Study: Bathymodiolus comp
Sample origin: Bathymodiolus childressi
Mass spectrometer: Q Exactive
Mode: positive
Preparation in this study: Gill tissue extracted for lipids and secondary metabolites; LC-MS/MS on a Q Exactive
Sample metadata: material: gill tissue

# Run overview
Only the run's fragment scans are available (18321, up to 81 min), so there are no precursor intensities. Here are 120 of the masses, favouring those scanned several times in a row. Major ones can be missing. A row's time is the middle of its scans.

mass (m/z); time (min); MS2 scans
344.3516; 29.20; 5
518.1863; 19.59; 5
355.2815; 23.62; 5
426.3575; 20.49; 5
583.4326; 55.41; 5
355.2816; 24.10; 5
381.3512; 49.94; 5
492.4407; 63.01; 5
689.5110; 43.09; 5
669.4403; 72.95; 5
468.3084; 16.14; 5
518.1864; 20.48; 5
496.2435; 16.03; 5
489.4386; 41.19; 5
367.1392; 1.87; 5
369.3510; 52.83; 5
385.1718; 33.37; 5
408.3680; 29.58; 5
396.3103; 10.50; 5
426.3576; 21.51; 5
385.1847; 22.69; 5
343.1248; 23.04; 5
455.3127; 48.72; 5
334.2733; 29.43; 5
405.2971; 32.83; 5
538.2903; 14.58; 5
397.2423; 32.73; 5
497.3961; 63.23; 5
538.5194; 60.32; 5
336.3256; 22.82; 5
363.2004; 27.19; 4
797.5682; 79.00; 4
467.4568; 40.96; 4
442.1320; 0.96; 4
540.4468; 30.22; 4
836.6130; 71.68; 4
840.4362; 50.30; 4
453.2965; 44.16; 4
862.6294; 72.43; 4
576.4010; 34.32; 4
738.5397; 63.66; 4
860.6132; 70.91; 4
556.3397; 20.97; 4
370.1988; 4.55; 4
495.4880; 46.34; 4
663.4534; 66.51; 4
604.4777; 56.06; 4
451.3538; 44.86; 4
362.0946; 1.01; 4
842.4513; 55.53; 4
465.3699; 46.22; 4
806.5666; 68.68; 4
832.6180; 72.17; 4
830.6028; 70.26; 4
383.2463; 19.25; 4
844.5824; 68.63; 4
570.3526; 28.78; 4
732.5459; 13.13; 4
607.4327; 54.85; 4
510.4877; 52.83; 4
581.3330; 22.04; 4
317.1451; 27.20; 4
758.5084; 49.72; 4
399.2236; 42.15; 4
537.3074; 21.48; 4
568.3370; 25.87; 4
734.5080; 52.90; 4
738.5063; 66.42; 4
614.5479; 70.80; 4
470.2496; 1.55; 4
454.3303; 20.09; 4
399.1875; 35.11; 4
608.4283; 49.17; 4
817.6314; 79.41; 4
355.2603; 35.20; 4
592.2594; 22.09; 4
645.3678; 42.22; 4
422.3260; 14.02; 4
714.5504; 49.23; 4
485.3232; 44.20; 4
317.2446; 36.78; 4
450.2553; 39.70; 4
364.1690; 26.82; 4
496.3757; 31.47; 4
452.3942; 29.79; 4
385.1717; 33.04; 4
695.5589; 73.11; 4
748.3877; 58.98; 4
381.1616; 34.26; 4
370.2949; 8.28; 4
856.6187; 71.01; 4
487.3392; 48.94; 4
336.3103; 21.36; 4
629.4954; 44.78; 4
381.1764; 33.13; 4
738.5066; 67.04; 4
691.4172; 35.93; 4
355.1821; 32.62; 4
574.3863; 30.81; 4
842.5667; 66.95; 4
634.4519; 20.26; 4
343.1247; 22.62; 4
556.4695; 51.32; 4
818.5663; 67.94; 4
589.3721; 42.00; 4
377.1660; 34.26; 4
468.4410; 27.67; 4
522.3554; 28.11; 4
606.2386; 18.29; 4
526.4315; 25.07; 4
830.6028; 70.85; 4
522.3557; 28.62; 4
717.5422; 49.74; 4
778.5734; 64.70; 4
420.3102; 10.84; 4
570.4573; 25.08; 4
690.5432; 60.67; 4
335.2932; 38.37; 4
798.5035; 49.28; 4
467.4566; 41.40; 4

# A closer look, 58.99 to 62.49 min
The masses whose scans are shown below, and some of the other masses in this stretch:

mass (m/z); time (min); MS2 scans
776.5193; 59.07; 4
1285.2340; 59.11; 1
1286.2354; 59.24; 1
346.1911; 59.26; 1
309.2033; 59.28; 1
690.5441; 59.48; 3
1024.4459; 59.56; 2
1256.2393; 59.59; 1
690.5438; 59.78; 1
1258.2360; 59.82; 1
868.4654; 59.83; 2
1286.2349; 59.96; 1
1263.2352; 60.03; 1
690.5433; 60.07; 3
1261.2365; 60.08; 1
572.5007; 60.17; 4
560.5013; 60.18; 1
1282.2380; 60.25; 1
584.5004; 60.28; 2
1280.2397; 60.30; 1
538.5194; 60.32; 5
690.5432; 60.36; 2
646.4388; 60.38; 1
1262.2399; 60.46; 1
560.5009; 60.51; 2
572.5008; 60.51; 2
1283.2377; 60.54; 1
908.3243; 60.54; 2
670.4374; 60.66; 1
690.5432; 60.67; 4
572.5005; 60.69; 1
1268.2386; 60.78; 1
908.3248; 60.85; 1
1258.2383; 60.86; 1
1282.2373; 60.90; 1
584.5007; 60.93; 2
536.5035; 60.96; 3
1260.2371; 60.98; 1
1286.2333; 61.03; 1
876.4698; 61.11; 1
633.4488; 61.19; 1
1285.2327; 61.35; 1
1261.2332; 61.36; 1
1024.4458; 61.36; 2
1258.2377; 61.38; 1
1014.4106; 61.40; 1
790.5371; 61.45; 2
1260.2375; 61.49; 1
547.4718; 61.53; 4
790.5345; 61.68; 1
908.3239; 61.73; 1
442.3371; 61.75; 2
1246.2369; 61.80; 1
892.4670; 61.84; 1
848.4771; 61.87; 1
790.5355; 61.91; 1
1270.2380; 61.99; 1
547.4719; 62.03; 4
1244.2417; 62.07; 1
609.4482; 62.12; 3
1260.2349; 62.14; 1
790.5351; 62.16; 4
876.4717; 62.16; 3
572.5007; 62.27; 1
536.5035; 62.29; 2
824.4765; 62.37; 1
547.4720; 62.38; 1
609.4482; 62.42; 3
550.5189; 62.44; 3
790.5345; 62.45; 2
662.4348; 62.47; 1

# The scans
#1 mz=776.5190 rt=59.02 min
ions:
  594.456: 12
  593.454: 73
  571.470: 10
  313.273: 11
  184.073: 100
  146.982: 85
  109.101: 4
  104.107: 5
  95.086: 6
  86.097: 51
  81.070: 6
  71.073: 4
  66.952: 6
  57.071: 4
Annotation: Ion formula C42H76NNaO8P+; adduct and structure open. (p = 0.99) Class: Glycerophospholipids.

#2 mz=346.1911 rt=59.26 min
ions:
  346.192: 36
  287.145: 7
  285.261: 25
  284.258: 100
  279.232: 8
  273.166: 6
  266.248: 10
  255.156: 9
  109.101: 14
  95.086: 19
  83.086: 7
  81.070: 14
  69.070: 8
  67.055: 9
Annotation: By mass alone: 109.101 C8H13+, 95.086 C7H11+, 81.070 C6H9+, 69.070 C5H9+, 67.055 C5H7+. Formula: undetermined. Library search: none.

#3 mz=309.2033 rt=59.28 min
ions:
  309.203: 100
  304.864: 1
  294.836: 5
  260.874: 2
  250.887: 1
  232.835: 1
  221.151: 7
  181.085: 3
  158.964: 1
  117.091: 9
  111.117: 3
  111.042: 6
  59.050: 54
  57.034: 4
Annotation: Assigned product ions: 221.151 C12H22NaO2+, 117.091 C6H13O2+, 111.117 C8H15+, 111.042 C4H8NaO2+, 59.050 C3H7O+, 57.034 C3H5O+. Tentatively 2,2,4-Trimethyl-1,3-pentadienol diisobutyrate, CC(C)C(=O)OCC(C)(C)C(OC(=O)C(C)C)C(C)C or a related isomer (C16H30O4, [M+Na]+). (p = 0.60).
Possible structures for C16H30O4 [M+Na]+ (probability):
- 2,2,4-Trimethyl-1,3-pentadienol diisobutyrate, CC(C)C(=O)OCC(C)(C)C(OC(=O)C(C)C)C(C)C 30%
- none of these 70%

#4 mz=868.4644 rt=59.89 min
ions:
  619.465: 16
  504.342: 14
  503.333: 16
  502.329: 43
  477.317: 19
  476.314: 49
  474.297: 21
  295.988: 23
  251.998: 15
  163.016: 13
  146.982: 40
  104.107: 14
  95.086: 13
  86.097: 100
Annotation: By mass alone: 104.107 C5H14NO+, 95.086 C7H11+, 86.097 C5H12N+. Formula: undetermined. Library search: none.

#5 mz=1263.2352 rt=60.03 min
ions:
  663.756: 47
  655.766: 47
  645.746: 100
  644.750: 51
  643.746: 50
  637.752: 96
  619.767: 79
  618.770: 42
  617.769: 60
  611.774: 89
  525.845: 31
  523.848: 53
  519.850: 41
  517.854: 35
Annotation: Formula: undetermined. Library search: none.

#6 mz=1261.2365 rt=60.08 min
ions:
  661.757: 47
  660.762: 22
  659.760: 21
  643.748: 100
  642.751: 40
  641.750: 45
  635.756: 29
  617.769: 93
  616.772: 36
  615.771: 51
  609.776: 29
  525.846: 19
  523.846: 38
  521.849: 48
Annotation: Formula: undetermined. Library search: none.

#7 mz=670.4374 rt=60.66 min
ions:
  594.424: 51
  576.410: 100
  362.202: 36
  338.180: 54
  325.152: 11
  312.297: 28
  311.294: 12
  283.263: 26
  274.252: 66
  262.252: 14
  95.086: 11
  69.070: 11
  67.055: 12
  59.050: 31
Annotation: By mass alone: 95.086 C7H11+, 69.070 C5H9+, 67.055 C5H7+, 59.050 C3H7O+. Formula: undetermined. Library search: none.

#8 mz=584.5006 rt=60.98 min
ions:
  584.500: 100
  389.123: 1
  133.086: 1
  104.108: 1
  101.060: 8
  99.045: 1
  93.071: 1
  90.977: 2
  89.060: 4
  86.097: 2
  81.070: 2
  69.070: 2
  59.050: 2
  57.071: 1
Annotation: By mass alone: 101.060 C5H9O2+, 89.060 C4H9O2+, 81.070 C6H9+, 69.070 C5H9+, 59.050 C3H7O+. Possible markers: 89.060 (polyethylene glycol unit). Formula: undetermined. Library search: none.

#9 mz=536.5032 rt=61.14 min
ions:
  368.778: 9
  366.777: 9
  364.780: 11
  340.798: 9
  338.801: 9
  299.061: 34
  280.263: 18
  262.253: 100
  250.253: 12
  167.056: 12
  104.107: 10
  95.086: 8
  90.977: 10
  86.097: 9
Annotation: Fragment formulas: 250.253 C17H32N+, 104.107 C5H14NO+. Ion formula C34H66NO3+; adduct and structure open.

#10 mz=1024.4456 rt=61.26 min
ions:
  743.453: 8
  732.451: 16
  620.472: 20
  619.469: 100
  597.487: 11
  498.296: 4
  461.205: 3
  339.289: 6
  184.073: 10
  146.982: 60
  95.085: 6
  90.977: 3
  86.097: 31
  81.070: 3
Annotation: By mass alone: 95.085 C7H11+, 86.097 C5H12N+. Formula: undetermined. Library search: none.

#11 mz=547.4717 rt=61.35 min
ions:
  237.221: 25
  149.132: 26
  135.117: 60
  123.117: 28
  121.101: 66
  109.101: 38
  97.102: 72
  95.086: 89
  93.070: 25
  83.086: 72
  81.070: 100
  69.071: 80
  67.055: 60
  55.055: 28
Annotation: Peaks explained: 97.102 C7H13+, 95.086 C7H11+, 81.070 C6H9+, 69.071 C5H9+. Ion formula C35H63O4+; adduct and structure open. (p = 0.99) Class: Glycerolipids.

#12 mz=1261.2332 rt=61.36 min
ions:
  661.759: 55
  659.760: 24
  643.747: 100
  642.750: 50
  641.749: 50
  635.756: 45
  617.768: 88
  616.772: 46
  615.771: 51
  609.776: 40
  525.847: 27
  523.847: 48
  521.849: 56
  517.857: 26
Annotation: Formula: undetermined. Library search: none.

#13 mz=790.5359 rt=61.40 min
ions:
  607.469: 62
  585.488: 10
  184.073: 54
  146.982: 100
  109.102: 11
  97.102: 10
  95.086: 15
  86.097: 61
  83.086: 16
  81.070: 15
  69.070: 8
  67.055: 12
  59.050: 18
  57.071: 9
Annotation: Assigned product ions: 146.982 C2H5NaO4P+, 86.097 C5H12N+. Likely formula C43H78NO8P ([M+Na]+, ion C43H78NNaO8P+). (p = 0.91) Class: Glycerophospholipids.

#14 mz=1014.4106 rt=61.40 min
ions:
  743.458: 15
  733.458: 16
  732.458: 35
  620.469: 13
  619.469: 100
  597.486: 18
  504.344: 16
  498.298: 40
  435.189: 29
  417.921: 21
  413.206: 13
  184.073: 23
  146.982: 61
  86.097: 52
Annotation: By mass alone: 86.097 C5H12N+. Formula: undetermined. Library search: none.

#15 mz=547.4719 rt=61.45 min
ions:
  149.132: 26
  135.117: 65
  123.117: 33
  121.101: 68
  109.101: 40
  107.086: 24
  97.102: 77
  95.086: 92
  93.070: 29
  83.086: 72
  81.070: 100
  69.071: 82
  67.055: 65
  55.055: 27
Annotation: Fragment formulas: 95.086 C7H11+, 81.070 C6H9+. Ion formula C35H63O4+; adduct and structure open. (p = 0.99) Class: Glycerolipids.

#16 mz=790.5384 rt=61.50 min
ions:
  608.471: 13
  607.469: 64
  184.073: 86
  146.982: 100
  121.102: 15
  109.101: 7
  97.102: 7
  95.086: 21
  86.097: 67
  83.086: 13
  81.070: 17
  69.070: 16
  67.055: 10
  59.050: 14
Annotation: Assigned ions: 146.982 C2H5NaO4P+, 95.086 C7H11+, 86.097 C5H12N+. Likely formula C43H78NO8P ([M+Na]+, ion C43H78NNaO8P+). (p = 0.91) Class: Glycerophospholipids.

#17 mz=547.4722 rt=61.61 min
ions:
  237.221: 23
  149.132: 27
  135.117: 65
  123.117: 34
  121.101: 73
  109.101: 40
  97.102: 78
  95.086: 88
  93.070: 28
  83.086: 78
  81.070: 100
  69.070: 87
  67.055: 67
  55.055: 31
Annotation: Assigned ions: 97.102 C7H13+, 95.086 C7H11+, 81.070 C6H9+, 69.070 C5H9+. Ion formula C35H63O4+; adduct and structure open. (p = 0.99) Class: Glycerolipids.

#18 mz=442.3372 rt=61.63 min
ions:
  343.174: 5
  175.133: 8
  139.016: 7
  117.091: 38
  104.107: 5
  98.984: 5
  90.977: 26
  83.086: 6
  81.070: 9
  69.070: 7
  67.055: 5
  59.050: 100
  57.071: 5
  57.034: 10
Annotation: Fragment formulas: 117.091 C6H13O2+, 59.050 C3H7O+, 57.034 C3H5O+. [M+NH4]+ of C21H44O8: PPG (7), CC(O)COC(C)COC(C)COC(C)COC(C)COC(C)COC(C)CO, or an isomer much like it. (p = 0.90). Class: Organooxygen compounds.
Possible structures for C21H44O8 [M+NH4]+ (probability):
- PPG (7), CC(O)COC(C)COC(C)COC(C)COC(C)COC(C)COC(C)CO 33%
- CC(O)COCC(C)OCC(C)OCC(C)OCC(C)OCC(C)OCC(C)O 6%
- none of these 61%

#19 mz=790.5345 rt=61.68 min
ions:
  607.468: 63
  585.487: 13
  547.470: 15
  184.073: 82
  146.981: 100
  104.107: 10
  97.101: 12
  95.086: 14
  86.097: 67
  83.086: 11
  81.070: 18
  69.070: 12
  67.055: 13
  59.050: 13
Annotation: Assigned product ions: 146.981 C2H5NaO4P+, 86.097 C5H12N+, 81.070 C6H9+. Likely formula C43H78NO8P ([M+Na]+, ion C43H78NNaO8P+). (p = 0.91) Class: Glycerophospholipids.

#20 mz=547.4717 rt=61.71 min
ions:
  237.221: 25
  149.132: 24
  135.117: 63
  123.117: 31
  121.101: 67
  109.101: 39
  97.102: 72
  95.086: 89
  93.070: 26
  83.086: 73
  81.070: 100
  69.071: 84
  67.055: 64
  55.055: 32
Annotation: Ion formula C35H63O4+; adduct and structure open. (p = 0.99) Class: Glycerolipids.

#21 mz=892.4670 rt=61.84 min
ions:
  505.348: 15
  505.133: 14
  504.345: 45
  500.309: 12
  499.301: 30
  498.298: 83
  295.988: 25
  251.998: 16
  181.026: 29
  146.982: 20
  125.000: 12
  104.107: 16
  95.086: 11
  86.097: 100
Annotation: By mass alone: 104.107 C5H14NO+, 95.086 C7H11+, 86.097 C5H12N+. Possible markers: 104.107 (choline). Formula: undetermined. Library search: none.

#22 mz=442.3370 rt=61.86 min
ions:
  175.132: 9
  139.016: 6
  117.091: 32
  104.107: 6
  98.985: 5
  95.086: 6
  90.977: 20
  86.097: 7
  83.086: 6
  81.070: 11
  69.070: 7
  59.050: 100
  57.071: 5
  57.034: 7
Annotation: Fragments: 117.091 C6H13O2+, 59.050 C3H7O+. [M+NH4]+ of C21H44O8: PPG (7), CC(O)COC(C)COC(C)COC(C)COC(C)COC(C)COC(C)CO, or an isomer much like it. (p = 0.90). Class: Organooxygen compounds.
Possible structures for C21H44O8 [M+NH4]+ (probability):
- PPG (7), CC(O)COC(C)COC(C)COC(C)COC(C)COC(C)COC(C)CO 33%
- CC(O)COCC(C)OCC(C)OCC(C)OCC(C)OCC(C)OCC(C)O 6%
- none of these 61%

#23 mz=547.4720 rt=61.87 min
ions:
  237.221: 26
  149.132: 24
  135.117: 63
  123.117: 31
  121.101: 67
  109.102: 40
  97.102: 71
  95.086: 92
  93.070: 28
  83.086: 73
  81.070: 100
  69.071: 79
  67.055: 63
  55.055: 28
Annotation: Ion formula C35H63O4+; adduct and structure open. (p = 0.99) Class: Glycerolipids.

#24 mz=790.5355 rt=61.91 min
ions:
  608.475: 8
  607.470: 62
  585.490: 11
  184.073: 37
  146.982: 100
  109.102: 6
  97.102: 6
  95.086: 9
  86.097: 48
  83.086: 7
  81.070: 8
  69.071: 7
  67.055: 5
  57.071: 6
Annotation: Fragments: 585.490 C38H65O4+, 146.982 C2H5NaO4P+, 95.086 C7H11+, 86.097 C5H12N+, 81.070 C6H9+, 69.071 C5H9+. Likely formula C43H78NO8P ([M+Na]+, ion C43H78NNaO8P+). (p = 0.92) Class: Glycerophospholipids.

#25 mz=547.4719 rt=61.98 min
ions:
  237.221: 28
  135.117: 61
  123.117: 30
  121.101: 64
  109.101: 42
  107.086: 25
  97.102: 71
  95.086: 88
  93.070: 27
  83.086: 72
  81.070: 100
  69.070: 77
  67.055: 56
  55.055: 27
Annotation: Fragment formulas: 95.086 C7H11+, 81.070 C6H9+, 69.070 C5H9+. Ion formula C35H63O4+; adduct and structure open. (p = 0.99) Class: Glycerolipids.

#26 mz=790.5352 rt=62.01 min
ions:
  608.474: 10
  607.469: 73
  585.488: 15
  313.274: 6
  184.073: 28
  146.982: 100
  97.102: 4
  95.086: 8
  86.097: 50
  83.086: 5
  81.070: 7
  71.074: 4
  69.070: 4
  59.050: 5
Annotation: Peaks explained: 146.982 C2H5NaO4P+, 86.097 C5H12N+. Likely formula C43H78NO8P ([M+Na]+, ion C43H78NNaO8P+). (p = 0.93) Class: Glycerophospholipids.

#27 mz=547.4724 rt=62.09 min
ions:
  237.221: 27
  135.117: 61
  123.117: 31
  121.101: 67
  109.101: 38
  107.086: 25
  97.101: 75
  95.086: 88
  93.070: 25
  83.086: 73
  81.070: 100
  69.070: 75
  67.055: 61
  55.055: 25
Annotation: Fragments: 121.101 C9H13+, 97.101 C7H13+, 95.086 C7H11+, 83.086 C6H11+, 81.070 C6H9+, 69.070 C5H9+. Likely formula C35H64O5 ([M+H-H2O]+, ion C35H63O4+). (p = 0.95) Class: Glycerolipids.

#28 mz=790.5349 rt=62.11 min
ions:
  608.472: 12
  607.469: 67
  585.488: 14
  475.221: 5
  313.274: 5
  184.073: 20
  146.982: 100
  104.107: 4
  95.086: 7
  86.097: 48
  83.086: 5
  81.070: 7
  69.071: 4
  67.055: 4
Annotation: Likely formula C43H78NO8P ([M+Na]+, ion C43H78NNaO8P+). (p = 0.93) Class: Glycerophospholipids.

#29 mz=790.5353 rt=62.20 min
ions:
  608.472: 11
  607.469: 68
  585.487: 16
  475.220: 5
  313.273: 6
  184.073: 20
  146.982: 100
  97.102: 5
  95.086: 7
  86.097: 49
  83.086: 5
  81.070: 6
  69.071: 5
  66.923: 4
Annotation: Assigned product ions: 146.982 C2H5NaO4P+, 95.086 C7H11+, 86.097 C5H12N+, 81.070 C6H9+. Likely formula C43H78NO8P ([M+Na]+, ion C43H78NNaO8P+). (p = 0.92) Class: Glycerophospholipids.

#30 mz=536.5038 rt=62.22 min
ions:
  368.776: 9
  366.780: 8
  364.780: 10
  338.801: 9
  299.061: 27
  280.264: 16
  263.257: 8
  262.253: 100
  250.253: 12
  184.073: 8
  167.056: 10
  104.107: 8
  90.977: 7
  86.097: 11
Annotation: Peaks explained: 280.264 C18H34NO+, 262.253 C18H32N+, 250.253 C17H32N+, 104.107 C5H14NO+, 86.097 C5H12N+. Likely formula C34H65NO3 ([M+H]+, ion C34H66NO3+). (p = 0.97)

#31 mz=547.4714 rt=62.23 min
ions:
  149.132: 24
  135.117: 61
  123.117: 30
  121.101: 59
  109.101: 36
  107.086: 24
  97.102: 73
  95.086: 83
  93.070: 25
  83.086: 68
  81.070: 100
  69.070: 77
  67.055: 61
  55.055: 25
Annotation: Ion formula C35H63O4+; adduct and structure open. (p = 0.99) Class: Glycerolipids.

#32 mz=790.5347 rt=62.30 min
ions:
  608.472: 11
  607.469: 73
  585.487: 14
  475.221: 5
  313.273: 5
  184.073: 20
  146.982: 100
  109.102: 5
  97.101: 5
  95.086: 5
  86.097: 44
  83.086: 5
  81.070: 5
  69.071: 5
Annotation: Peaks explained: 146.982 C2H5NaO4P+, 86.097 C5H12N+. Likely formula C43H78NO8P ([M+Na]+, ion C43H78NNaO8P+). (p = 0.92) Class: Glycerophospholipids.

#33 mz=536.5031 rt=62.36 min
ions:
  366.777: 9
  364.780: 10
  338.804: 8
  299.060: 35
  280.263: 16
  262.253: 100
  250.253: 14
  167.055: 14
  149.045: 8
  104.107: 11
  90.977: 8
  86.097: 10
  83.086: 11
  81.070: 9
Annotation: Assigned ions: 262.253 C18H32N+, 250.253 C17H32N+, 104.107 C5H14NO+. Likely formula C34H65NO3 ([M+H]+, ion C34H66NO3+). (p = 0.97)

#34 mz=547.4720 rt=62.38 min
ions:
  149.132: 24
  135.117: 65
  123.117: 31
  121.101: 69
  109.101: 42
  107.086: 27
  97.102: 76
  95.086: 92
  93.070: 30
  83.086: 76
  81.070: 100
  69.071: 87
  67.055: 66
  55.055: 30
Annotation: Assigned ions: 95.086 C7H11+, 81.070 C6H9+. Ion formula C35H63O4+; adduct and structure open. (p = 0.99) Class: Glycerolipids.

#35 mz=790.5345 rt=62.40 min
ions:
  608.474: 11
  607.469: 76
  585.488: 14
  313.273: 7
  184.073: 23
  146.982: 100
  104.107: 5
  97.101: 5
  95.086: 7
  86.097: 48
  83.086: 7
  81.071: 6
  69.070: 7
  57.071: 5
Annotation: Assigned ions: 146.982 C2H5NaO4P+, 86.097 C5H12N+, 83.086 C6H11+. Likely formula C43H78NO8P ([M+Na]+, ion C43H78NNaO8P+). (p = 0.92) Class: Glycerophospholipids.

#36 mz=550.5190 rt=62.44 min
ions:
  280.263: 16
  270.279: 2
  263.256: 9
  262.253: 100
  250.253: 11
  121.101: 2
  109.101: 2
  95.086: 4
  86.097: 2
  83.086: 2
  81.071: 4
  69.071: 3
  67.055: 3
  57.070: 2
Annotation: Fragments: 280.263 C18H34NO+, 262.253 C18H32N+, 250.253 C17H32N+, 95.086 C7H11+. Likely formula C35H67NO3 ([M+H]+, ion C35H68NO3+). (p = 0.99) Class: Fatty Acyls.

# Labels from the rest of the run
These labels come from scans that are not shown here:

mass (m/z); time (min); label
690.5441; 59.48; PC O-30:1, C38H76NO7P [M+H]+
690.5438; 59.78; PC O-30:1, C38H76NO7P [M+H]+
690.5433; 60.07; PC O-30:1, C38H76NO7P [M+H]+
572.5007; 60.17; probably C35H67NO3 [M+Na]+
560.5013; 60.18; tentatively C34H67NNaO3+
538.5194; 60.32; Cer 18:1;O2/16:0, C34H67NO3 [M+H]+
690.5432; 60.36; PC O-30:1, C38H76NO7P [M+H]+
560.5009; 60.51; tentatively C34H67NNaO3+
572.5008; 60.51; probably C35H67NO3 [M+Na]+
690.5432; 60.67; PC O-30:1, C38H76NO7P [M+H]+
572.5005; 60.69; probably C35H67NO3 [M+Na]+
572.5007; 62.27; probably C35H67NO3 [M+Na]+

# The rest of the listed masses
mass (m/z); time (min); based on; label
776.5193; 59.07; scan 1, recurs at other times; C42H76NNaO8P+ (perhaps background, or a peak's tail)
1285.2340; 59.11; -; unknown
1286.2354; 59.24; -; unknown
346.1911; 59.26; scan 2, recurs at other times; unknown (perhaps background, or a peak's tail)
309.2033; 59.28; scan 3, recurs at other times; tentatively 2,2,4-Trimethyl-1,3-pentadienol diisobutyrate or an isomer, C16H30O4 [M+Na]+, usually a lab contaminant (perhaps background, or a peak's tail)
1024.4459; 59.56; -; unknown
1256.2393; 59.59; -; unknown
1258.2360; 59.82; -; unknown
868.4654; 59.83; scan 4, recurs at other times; unknown (perhaps background, or a peak's tail)
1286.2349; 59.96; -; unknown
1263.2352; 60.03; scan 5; unknown
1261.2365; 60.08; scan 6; unknown
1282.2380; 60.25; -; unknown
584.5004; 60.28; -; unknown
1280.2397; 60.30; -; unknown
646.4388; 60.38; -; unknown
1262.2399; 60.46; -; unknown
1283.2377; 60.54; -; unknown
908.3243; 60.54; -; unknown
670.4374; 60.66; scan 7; unknown
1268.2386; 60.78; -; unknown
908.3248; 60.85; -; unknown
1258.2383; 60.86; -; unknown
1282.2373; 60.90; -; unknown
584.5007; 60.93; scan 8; unknown
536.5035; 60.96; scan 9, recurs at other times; probably C34H66NO3+ (perhaps background, or a peak's tail)
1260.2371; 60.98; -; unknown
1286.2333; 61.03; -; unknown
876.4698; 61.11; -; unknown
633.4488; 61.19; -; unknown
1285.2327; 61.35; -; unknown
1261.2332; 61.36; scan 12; unknown
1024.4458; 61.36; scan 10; unknown
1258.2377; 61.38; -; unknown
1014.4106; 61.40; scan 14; unknown
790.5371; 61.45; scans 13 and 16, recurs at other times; probably C43H78NO8P [M+Na]+ (perhaps background, or a peak's tail)
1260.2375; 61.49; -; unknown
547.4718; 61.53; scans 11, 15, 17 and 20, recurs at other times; C35H63O4+ (perhaps background, or a peak's tail)
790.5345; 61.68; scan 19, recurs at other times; probably C43H78NO8P [M+Na]+ (perhaps background, or a peak's tail)
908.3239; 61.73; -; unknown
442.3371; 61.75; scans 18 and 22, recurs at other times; PPG (7) or an isomer, C21H44O8 [M+NH4]+, usually a lab contaminant (perhaps background, or a peak's tail)
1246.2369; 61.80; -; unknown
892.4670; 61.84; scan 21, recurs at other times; unknown (perhaps background, or a peak's tail)
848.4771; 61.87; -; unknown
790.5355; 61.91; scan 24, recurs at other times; probably C43H78NO8P [M+Na]+ (perhaps background, or a peak's tail)
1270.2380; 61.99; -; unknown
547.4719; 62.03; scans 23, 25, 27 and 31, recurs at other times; probably C35H64O5 [M+H-H2O]+ (perhaps background, or a peak's tail)
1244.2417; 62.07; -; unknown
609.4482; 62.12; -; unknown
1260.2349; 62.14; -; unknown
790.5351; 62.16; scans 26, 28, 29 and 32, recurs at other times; probably C43H78NO8P [M+Na]+ (perhaps background, or a peak's tail)
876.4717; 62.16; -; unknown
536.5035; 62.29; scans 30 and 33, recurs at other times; probably C34H65NO3 [M+H]+ (perhaps background, or a peak's tail)
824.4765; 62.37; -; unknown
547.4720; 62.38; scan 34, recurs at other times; C35H63O4+ (perhaps background, or a peak's tail)
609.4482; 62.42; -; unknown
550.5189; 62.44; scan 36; probably C35H67NO3 [M+H]+
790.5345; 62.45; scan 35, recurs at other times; probably C43H78NO8P [M+Na]+ (perhaps background, or a peak's tail)
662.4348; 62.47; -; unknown